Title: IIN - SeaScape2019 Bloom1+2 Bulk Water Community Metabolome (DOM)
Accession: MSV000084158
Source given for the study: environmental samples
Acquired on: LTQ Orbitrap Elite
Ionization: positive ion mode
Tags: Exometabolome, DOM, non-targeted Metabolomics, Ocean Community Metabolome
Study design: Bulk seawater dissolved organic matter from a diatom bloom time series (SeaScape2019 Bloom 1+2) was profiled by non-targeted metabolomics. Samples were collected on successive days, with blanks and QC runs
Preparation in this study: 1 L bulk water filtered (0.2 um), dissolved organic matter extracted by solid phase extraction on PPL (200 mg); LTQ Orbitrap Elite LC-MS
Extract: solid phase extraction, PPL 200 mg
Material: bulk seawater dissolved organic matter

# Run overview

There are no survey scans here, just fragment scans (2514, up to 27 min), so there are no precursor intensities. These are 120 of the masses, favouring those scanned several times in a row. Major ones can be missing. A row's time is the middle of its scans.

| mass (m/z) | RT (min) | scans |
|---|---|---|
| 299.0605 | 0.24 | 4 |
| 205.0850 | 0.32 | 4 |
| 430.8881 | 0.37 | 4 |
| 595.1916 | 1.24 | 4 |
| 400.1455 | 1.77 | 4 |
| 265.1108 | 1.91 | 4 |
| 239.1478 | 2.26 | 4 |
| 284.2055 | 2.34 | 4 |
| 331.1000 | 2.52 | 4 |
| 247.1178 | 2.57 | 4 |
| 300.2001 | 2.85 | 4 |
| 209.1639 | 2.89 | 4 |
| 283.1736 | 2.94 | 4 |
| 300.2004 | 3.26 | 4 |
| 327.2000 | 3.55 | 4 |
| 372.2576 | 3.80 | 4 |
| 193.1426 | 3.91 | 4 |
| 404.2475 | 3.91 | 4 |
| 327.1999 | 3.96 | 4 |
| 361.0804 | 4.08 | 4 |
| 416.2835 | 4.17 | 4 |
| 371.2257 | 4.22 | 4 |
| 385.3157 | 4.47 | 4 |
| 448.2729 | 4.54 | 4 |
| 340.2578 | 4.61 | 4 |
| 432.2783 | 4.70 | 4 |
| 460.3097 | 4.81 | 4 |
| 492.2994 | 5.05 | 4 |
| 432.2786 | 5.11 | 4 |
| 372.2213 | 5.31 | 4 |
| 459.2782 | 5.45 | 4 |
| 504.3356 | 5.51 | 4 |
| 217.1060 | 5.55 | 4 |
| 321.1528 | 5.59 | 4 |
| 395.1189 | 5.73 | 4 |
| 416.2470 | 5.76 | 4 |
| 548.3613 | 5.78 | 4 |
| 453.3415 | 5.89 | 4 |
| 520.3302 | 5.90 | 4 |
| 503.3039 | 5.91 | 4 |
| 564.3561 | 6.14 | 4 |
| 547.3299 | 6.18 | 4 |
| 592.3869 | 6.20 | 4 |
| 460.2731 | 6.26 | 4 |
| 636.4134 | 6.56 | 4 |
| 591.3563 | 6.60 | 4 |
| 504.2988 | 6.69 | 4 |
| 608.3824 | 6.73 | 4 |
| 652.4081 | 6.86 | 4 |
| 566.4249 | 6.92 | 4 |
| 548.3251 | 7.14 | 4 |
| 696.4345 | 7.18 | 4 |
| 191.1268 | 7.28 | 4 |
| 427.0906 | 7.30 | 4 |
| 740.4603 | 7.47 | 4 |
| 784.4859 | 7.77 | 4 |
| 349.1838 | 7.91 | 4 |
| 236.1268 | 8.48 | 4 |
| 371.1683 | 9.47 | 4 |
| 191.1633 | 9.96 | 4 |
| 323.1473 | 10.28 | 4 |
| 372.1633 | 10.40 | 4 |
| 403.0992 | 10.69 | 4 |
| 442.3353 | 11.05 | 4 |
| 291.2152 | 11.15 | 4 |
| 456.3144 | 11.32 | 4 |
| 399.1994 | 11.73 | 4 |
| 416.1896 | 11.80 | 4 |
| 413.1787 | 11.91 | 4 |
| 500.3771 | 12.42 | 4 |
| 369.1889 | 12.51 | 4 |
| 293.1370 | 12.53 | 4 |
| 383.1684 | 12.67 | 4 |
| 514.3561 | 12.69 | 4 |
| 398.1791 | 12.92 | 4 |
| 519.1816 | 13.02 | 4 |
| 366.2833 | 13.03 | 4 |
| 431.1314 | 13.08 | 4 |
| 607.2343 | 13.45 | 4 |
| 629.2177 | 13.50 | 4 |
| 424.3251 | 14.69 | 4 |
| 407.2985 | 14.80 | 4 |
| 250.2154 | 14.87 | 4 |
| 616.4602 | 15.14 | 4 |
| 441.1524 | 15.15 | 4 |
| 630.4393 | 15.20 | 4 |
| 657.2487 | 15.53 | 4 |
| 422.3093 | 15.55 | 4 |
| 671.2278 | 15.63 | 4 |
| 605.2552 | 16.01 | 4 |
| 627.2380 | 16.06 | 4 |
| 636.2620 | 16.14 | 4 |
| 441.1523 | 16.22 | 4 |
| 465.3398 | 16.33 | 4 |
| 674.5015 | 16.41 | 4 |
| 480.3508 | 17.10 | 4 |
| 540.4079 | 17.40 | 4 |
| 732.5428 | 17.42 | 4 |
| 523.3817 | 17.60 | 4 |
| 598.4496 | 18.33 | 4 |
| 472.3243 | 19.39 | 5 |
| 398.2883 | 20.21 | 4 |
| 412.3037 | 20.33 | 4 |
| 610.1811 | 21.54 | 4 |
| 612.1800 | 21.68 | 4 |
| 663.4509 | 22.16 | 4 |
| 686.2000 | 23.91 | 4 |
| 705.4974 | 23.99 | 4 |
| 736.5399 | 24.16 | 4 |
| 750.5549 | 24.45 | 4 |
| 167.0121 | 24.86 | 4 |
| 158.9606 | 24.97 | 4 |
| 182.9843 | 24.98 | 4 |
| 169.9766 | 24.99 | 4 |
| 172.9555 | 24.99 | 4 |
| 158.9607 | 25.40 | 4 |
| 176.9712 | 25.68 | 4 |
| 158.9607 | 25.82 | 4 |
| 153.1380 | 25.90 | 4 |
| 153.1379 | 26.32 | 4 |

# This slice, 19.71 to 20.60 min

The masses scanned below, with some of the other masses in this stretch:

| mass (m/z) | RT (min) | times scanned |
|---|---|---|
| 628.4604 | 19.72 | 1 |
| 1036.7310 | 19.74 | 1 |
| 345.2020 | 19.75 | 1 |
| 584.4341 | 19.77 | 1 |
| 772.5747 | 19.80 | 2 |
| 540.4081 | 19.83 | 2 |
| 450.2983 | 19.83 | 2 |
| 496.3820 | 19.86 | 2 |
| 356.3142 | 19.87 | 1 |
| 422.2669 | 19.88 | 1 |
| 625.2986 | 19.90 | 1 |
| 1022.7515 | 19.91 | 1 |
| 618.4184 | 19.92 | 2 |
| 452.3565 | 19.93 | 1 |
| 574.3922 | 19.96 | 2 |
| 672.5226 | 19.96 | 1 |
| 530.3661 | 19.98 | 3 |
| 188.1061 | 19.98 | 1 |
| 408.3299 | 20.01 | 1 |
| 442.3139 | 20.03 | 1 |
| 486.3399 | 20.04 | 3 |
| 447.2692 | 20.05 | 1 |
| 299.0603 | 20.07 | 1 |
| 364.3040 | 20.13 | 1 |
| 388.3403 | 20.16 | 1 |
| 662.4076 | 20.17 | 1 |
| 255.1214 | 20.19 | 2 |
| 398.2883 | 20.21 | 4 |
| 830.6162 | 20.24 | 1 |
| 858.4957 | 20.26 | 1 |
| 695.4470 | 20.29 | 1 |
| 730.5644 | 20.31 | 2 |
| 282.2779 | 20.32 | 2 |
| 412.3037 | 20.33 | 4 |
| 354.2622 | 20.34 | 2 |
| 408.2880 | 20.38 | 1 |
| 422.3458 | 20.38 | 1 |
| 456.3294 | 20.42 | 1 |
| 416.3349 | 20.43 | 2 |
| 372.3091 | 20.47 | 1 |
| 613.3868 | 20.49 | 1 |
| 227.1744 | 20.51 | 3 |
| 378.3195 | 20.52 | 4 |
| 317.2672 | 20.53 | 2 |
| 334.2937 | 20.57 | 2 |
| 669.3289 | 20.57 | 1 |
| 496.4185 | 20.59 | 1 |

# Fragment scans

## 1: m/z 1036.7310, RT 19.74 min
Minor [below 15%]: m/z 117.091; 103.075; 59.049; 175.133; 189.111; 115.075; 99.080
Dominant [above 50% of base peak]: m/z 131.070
By mass alone: 131.070 C6H11O3+, 117.091 C6H13O2+, 103.075 C5H11O2+, 59.049 C3H7O+.

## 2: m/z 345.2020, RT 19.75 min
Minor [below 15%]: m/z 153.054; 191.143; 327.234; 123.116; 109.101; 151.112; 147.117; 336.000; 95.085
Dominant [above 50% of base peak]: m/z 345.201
Tentative composition C19H30NaO4+.

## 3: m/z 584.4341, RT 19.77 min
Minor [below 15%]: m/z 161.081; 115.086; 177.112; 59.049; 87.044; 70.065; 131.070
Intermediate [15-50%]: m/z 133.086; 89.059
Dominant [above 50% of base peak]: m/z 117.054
[M+NH4]+ of C29H58O10; a weak lead is CCCCCCCCCCCCOCCOCCOCCOCCOCCOCCOCCOCC(=O)OC or something close to it.

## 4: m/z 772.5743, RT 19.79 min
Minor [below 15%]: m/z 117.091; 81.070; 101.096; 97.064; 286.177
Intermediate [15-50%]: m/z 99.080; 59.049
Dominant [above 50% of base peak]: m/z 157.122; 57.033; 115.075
Assigned ions: 157.122 C9H17O2+, 115.075 C6H11O2+, 57.033 C3H5O+. Likely formula C39H78O13 ([M+NH4]+, ion C39H82NO13+).
Candidates for C39H78O13 [M+NH4]+, with the chance of each:
  C=CCOCC(C)OCC(C)OCC(C)OCC(C)OCC(C)OCC(C)OCC(C)OCC(C)OCC(C)OCC(C)OCC(C)OCC(C)O (in silico) 13%
  C=CCOC(C)COC(C)COC(C)COC(C)COC(C)COC(C)COC(C)COC(C)COC(C)COC(C)COC(C)COC(C)CO (in silico) 6%
  other 81%

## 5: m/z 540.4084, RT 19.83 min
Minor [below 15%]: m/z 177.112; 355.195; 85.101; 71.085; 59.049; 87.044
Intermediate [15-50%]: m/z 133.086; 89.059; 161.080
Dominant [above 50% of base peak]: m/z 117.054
Assigned ions: 161.080 C7H13O4+, 133.086 C6H13O3+, 117.054 C5H9O3+, 89.059 C4H9O2+. Likely CCCCCCCCCCCCOCCOCCOCCOCCOCCOCCOCC(=O)OC or a close isomer (C27H54O9, [M+NH4]+).

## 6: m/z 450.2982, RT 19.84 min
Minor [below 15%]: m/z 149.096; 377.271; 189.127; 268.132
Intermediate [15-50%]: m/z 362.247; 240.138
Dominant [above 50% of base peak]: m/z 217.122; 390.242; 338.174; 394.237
Likely formula C29H39NO3 ([M+H]+, ion C29H40NO3+).

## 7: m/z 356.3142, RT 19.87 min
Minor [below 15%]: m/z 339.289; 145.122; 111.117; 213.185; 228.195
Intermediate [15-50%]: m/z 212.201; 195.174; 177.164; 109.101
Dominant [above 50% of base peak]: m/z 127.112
The ion is C21H42NO3+.

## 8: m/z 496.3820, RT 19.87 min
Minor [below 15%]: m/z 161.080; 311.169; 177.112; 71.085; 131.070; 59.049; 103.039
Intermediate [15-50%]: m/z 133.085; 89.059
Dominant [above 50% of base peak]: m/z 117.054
Likely CCCCCCCCCCCCOCCOCCOCCOCCOCCOCC(=O)OC or a close isomer (C25H50O8, [M+NH4]+).

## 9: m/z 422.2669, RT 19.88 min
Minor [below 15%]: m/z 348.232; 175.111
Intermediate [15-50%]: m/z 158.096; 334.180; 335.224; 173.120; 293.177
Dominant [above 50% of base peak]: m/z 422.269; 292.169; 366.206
Likely formula C27H35NO3 ([M+H]+, ion C27H36NO3+).

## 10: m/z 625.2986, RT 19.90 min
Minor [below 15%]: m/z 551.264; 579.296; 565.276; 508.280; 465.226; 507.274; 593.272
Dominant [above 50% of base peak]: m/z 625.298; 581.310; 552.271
The ion is C36H41N4O6+.
Candidates for C36H40N4O6 [M+H]+, with the chance of each:
  C=Cc1c(C)c2cc3nc(c(CC(=O)OC)c4nc(cc5[nH]c(cc1[nH]2)c(C)c5CC)C(C)=C4C(=O)O)C(CCC(=O)OC)C3C 40%
  C=Cc1c2[nH]c(c1C)C=c1[nH]c(c(C)c1CC(=O)O)=Cc1[nH]c(c(CCC(=O)OC)c1C)C=c1[nH]c(c(C)c1CCC(=O)OC)=C2 (in silico) 3%
  other 57%

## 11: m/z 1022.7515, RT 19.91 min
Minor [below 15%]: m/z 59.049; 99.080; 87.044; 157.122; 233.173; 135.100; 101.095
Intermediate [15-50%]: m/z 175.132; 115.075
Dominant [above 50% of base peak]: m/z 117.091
Tentatively CC(O)COC(C)COC(C)COC(C)COC(C)COC(C)COC(C)COC(C)COC(C)COC(C)COC(C)COC(C)COC(C)COC(C)COC(C)COC(C)COC(C)CO (C51H104O18, [M+NH4]+).
Candidates for C51H104O18 [M+NH4]+, with the chance of each:
  CC(O)COC(C)COC(C)COC(C)COC(C)COC(C)COC(C)COC(C)COC(C)COC(C)COC(C)COC(C)COC(C)COC(C)COC(C)COC(C)COC(C)CO 58%
  other 42%

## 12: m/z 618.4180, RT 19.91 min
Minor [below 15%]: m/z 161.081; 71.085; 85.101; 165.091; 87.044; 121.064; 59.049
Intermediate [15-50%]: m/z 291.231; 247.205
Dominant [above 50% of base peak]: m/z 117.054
[M+NH4]+ of C32H56O10; a weak lead is CCCCCCCCCc1ccc(OCCOCCOCCOCCOCCOCCOCCOCC(=O)OC)cc1 or something close to it. Likely class: Phenol ethers.
Candidates for C32H56O10 [M+NH4]+, with the chance of each:
  CCCCCCCCCc1ccc(OCCOCCOCCOCCOCCOCCOCCOCC(=O)OC)cc1 35%
  CCCCCCCCCc1ccc(OCCOCCOCCOCCOCCOCCOCCOCCC(=O)O)cc1 7%
  other 58%

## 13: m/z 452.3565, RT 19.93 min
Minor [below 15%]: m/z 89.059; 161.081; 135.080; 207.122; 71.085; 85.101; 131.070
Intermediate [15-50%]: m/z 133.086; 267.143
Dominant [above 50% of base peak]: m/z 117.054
Fragment formulas: 267.143 C11H23O7+, 133.086 C6H13O3+, 117.054 C5H9O3+. [M+NH4]+ of C23H46O7; a weak lead is CCCCCCCCCCCCOCCOCCOCCOCCOCC(=O)OC or something close to it.

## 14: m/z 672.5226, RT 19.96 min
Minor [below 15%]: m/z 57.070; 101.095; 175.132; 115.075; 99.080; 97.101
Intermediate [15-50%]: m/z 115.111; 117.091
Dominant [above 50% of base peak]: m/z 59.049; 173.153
Fragment formulas: 173.153 C10H21O2+, 115.111 C7H15O+, 59.049 C3H7O+. Likely formula C34H70O11 ([M+NH4]+, ion C34H74NO11+).
Candidates for C34H70O11 [M+NH4]+, with the chance of each:
  CCCCOC(C)COC(C)COC(C)COC(C)COC(C)COC(C)COC(C)COC(C)COC(C)COC(C)CO 20%
  CCCCOCC(C)OCC(C)OCC(C)OCC(C)OCC(C)OCC(C)OCC(C)OCC(C)OCC(C)OCC(C)O (in silico) 18%
  other 62%

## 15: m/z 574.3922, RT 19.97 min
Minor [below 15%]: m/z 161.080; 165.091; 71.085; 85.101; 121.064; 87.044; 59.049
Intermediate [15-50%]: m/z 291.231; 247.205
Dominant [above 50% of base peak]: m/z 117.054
[M+NH4]+ of C30H52O9; a weak lead is CCCCCCCCCc1ccc(OCCOCCOCCOCCOCCOCCOCC(=O)OC)cc1 or something close to it.
Candidates for C30H52O9 [M+NH4]+, with the chance of each:
  CCCCCCCCCc1ccc(OCCOCCOCCOCCOCCOCCOCC(=O)OC)cc1 41%
  CCCCCCCCCc1ccc(OCCOCCOCCOCCOCCOCCOCCC(=O)O)cc1 19%
  other 40%

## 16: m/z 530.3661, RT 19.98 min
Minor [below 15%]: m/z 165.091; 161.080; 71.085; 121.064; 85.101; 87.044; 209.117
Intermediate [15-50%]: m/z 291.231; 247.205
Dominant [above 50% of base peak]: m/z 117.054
Fragments: 291.231 C19H31O2+, 247.205 C17H27O+, 165.091 C10H13O2+, 161.080 C7H13O4+, 117.054 C5H9O3+, 71.085 C5H11+. [M+NH4]+ of C28H48O8; a weak lead is CCCCCCCCCc1ccc(OCCOCCOCCOCCOCCOCC(=O)OC)cc1 or something close to it.
Candidates for C28H48O8 [M+NH4]+, with the chance of each:
  CCCCCCCCCc1ccc(OCCOCCOCCOCCOCCOCC(=O)OC)cc1 27%
  CCCCCCC(C)(C)c1ccc(OCCOCCOCCOCCOCCOCC(=O)OC)cc1 (in silico) 9%
  other 64%

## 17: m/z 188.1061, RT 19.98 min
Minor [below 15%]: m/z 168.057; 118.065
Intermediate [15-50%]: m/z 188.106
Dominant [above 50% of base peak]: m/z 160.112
The ion is C12H14NO+.

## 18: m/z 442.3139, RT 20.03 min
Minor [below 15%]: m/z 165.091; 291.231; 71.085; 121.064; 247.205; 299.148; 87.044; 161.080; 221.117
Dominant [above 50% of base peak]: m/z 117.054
Assigned product ions: 291.231 C19H31O2+, 165.091 C10H13O2+, 117.054 C5H9O3+, 71.085 C5H11+. Likely formula C24H40O6 ([M+NH4]+, ion C24H44NO6+).
Candidates for C24H40O6 [M+NH4]+, with the chance of each:
  CCCCCCCCCc1ccc(OCCOCCOCCOCC(=O)OC)cc1 43%
  CCCCCCC(C)(C)c1ccc(OCCOCCOCCOCC(=O)OC)cc1 (in silico) 4%
  other 53%

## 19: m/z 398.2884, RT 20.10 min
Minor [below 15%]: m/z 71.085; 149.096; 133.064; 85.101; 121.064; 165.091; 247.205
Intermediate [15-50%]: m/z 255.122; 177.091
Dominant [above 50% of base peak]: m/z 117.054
Assigned ions: 255.122 C13H19O5+, 117.054 C5H9O3+. The ion is C22H40NO5+.

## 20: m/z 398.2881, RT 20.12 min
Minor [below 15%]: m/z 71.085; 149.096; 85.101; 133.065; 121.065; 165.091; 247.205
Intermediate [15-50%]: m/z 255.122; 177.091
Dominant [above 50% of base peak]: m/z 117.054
Assigned ions: 255.122 C13H19O5+, 177.091 C11H13O2+, 149.096 C10H13O+, 117.054 C5H9O3+, 85.101 C6H13+, 71.085 C5H11+. The ion is C22H40NO5+.

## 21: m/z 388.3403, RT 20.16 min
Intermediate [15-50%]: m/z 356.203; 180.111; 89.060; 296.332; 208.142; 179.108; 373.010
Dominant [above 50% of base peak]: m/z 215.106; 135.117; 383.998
Tentative composition C22H46NO4+.

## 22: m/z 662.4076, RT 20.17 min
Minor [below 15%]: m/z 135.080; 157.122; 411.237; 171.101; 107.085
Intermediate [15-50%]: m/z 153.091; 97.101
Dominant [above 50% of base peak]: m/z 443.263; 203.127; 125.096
Assigned product ions: 443.263 C23H39O8+, 203.127 C10H19O4+, 153.091 C9H13O2+, 125.096 C8H13O+. Likely formula C33H56O12 ([M+NH4]+, ion C33H60NO12+).
Candidates for C33H56O12 [M+NH4]+, with the chance of each:
  COC(=O)CCCCCCCC(=O)OCC(COC(=O)CCCCCCCC(=O)OC)OC(=O)CCCCCCCC(=O)OC (in silico) 17%
  other 83%

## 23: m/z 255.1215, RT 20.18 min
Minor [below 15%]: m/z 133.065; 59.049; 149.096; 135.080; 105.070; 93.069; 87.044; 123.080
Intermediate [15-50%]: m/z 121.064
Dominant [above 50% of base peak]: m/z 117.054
The ion is C13H19O5+.

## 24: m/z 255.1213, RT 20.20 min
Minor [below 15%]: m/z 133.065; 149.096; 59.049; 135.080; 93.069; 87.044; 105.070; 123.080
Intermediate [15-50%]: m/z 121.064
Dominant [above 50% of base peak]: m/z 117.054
The ion is C13H19O5+.

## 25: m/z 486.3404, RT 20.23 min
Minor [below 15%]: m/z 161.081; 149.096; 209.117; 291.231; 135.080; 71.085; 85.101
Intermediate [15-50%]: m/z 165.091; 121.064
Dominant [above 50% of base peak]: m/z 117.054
The ion is C26H48NO7+.

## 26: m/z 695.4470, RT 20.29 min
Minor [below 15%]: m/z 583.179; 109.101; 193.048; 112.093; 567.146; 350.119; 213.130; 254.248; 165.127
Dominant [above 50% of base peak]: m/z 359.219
Fragments: 359.219 C20H32NaO4+, 109.101 C8H13+. Tentative composition C40H64NaO8+.

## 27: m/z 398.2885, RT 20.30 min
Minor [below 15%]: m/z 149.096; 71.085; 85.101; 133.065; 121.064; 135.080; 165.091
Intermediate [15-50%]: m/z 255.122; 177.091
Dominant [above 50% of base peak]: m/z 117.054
Assigned ions: 255.122 C13H19O5+, 177.091 C11H13O2+, 149.096 C10H13O+, 117.054 C5H9O3+. The ion is C22H40NO5+.

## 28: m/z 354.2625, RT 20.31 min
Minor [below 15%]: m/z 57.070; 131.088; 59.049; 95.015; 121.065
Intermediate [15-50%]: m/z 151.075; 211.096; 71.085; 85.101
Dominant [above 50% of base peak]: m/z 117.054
Likely formula C20H32O4 ([M+NH4]+, ion C20H36NO4+).

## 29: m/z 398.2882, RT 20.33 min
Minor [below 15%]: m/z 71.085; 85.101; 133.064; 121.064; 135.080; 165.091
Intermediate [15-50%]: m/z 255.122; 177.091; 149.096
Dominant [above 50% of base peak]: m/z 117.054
Fragments: 255.122 C13H19O5+, 117.054 C5H9O3+. The ion is C22H40NO5+.

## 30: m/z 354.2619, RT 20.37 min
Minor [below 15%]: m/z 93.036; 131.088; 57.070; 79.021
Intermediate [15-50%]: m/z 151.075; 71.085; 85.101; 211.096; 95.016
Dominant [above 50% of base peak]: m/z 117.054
Assigned product ions: 211.096 C11H15O4+, 151.075 C9H11O2+, 117.054 C5H9O3+, 85.101 C6H13+, 71.085 C5H11+, 57.070 C4H9+. Likely formula C20H32O4 ([M+NH4]+, ion C20H36NO4+).

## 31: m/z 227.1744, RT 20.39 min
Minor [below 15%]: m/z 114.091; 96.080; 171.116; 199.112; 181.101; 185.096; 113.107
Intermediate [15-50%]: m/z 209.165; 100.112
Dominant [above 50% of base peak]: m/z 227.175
The ion is C12H23N2O2+.

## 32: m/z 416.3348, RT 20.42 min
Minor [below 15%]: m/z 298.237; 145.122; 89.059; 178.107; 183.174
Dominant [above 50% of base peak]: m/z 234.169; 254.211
The ion is C23H46NO5+.

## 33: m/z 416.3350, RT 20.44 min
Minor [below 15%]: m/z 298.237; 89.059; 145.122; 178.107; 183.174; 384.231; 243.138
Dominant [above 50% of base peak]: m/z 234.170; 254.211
Fragments: 298.237 C17H32NO3+, 254.211 C15H28NO2+, 234.170 C11H24NO4+, 145.122 C8H17O2+. Likely formula C23H45NO5 ([M+H]+, ion C23H46NO5+).
Candidates for C23H45NO5 [M+H]+, with the chance of each:
  CCCCCCCCCCCC(=O)N(C)CC(=O)OCCOCCOCCCC (in silico) 16%
  other 84%

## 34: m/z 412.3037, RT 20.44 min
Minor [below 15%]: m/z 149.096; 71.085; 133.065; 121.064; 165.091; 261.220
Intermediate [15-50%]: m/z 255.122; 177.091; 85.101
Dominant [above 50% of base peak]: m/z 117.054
The ion is C23H42NO5+.

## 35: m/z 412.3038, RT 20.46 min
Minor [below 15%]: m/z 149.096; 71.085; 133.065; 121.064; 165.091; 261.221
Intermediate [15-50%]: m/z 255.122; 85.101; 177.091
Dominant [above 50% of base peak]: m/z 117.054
Fragments: 255.122 C13H19O5+, 117.054 C5H9O3+. Likely formula C23H38O5 ([M+NH4]+, ion C23H42NO5+).

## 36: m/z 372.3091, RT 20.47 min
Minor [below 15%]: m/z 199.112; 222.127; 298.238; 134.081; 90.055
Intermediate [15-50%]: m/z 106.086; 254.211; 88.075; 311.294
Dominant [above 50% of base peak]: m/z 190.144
Assigned product ions: 254.211 C15H28NO2+, 190.144 C9H20NO3+, 106.086 C4H12NO2+, 88.075 C4H10NO+. The ion is C21H42NO4+.

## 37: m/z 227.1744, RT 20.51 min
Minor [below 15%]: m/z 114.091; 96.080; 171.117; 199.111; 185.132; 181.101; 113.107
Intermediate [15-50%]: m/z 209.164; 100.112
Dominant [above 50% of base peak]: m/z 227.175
Assigned ions: 209.164 C12H21N2O+, 114.091 C6H12NO+, 100.112 C6H14N+, 96.080 C6H10N+. The ion is C12H23N2O2+.

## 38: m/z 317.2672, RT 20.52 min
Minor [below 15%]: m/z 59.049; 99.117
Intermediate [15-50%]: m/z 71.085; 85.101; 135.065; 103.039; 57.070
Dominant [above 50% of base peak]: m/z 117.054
Likely formula C18H36O4 ([M+H]+, ion C18H37O4+).

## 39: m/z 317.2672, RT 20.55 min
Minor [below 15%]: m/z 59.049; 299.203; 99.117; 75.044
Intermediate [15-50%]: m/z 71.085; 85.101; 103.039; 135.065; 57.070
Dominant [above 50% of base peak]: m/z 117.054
Likely formula C18H36O4 ([M+H]+, ion C18H37O4+).

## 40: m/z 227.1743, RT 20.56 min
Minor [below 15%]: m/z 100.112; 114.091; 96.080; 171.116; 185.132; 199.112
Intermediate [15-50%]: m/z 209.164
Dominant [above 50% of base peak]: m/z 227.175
The ion is C12H23N2O2+.

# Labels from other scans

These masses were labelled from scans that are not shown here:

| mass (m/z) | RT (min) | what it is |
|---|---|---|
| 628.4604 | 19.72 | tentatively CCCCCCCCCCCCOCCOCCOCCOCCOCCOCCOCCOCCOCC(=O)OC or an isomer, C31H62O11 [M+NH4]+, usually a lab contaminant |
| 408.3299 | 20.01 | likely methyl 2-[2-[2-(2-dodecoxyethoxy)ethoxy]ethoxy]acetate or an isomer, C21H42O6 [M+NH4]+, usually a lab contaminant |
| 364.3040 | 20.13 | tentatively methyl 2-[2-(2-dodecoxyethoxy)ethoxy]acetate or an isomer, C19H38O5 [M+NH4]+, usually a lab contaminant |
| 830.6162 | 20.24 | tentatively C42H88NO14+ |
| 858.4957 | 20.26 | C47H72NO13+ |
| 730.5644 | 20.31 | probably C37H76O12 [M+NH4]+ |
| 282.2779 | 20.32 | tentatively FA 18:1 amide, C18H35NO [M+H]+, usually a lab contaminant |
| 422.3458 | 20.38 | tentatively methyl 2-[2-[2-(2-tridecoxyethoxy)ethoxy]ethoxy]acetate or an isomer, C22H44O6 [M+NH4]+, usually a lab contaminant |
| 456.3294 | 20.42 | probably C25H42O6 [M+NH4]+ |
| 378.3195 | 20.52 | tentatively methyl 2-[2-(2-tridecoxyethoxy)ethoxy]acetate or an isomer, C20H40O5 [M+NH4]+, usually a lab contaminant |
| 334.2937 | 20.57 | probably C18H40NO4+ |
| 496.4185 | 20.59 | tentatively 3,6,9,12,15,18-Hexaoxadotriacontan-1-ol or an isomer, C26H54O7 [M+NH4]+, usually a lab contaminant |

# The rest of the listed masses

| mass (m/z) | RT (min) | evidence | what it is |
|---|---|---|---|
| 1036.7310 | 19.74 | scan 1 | unassigned |
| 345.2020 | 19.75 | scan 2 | tentatively C19H30NaO4+ |
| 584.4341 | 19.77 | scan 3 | tentatively CCCCCCCCCCCCOCCOCCOCCOCCOCCOCCOCCOCC(=O)OC or an isomer, C29H58O10 [M+NH4]+, usually a lab contaminant |
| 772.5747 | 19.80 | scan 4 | probably C39H78O13 [M+NH4]+ |
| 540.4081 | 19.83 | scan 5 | likely CCCCCCCCCCCCOCCOCCOCCOCCOCCOCCOCC(=O)OC or an isomer, C27H54O9 [M+NH4]+, usually a lab contaminant |
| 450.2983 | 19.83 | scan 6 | probably C29H39NO3 [M+H]+ |
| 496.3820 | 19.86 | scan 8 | likely CCCCCCCCCCCCOCCOCCOCCOCCOCCOCC(=O)OC or an isomer, C25H50O8 [M+NH4]+, usually a lab contaminant |
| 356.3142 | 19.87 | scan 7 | C21H42NO3+ |
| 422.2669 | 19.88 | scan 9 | probably C27H35NO3 [M+H]+ |
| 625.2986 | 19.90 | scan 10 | C36H41N4O6+ |
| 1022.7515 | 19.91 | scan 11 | tentatively CC(O)COC(C)COC(C)COC(C)COC(C)COC(C)COC(C)COC(C)COC(C)COC(C)COC(C)COC(C)COC(C)COC(C)COC(C)COC(C)COC(C)CO, C51H104O18 [M+NH4]+, usually a lab contaminant |
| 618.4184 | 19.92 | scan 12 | tentatively CCCCCCCCCc1ccc(OCCOCCOCCOCCOCCOCCOCCOCC(=O)OC)cc1 or an isomer, C32H56O10 [M+NH4]+, usually a lab contaminant |
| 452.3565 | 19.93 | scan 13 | tentatively CCCCCCCCCCCCOCCOCCOCCOCCOCC(=O)OC or an isomer, C23H46O7 [M+NH4]+, usually a lab contaminant |
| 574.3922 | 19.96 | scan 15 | tentatively CCCCCCCCCc1ccc(OCCOCCOCCOCCOCCOCCOCC(=O)OC)cc1 or an isomer, C30H52O9 [M+NH4]+, usually a lab contaminant |
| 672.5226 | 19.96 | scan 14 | probably C34H70O11 [M+NH4]+ |
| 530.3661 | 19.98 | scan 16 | tentatively CCCCCCCCCc1ccc(OCCOCCOCCOCCOCCOCC(=O)OC)cc1 or an isomer, C28H48O8 [M+NH4]+, usually a lab contaminant |
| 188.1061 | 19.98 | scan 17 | C12H14NO+ |
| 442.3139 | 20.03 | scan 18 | probably C24H40O6 [M+NH4]+, in a PEG-type series, so probably a contaminant |
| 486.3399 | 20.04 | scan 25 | C26H48NO7+, in a PEG-type series, so probably a contaminant |
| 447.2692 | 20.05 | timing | probably [M+Na]+ of the molecule that gives 442.3139 (C24H40O6), in a PEG-type series, so probably a contaminant |
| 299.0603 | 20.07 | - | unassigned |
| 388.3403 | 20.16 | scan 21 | tentatively C22H46NO4+ |
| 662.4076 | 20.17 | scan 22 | probably C33H56O12 [M+NH4]+ |
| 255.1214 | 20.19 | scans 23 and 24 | C13H19O5+ |
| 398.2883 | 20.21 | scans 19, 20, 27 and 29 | C22H40NO5+, in a PEG-type series, so probably a contaminant |
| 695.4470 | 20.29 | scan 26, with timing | probably [2M+Na]+ of the molecule that gives 354.2622 (C20H32O4), in a PEG-type series, so probably a contaminant |
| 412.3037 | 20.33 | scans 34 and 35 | probably C23H38O5 [M+NH4]+ |
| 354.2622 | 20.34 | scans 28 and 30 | probably C20H32O4 [M+NH4]+, in a PEG-type series, so probably a contaminant |
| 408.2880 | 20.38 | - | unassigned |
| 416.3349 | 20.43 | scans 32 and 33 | probably C23H45NO5 [M+H]+ |
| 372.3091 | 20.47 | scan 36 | C21H42NO4+ |
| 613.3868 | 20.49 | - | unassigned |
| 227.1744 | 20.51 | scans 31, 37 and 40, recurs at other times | C12H23N2O2+ (perhaps background, or a peak's tail) |
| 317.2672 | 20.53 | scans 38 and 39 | probably C18H36O4 [M+H]+ |
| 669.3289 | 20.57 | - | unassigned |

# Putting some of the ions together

- At 20.03 min, 2 masses probably come from one molecule, C24H40O6, in a PEG-type series, so probably a contaminant: 442.3139 [M+NH4]+ and 447.2692 [M+Na]+.
- At 20.34 min, 2 masses probably come from one molecule, C20H32O4, in a PEG-type series, so probably a contaminant: 354.2622 [M+NH4]+ and 695.4470 [2M+Na]+.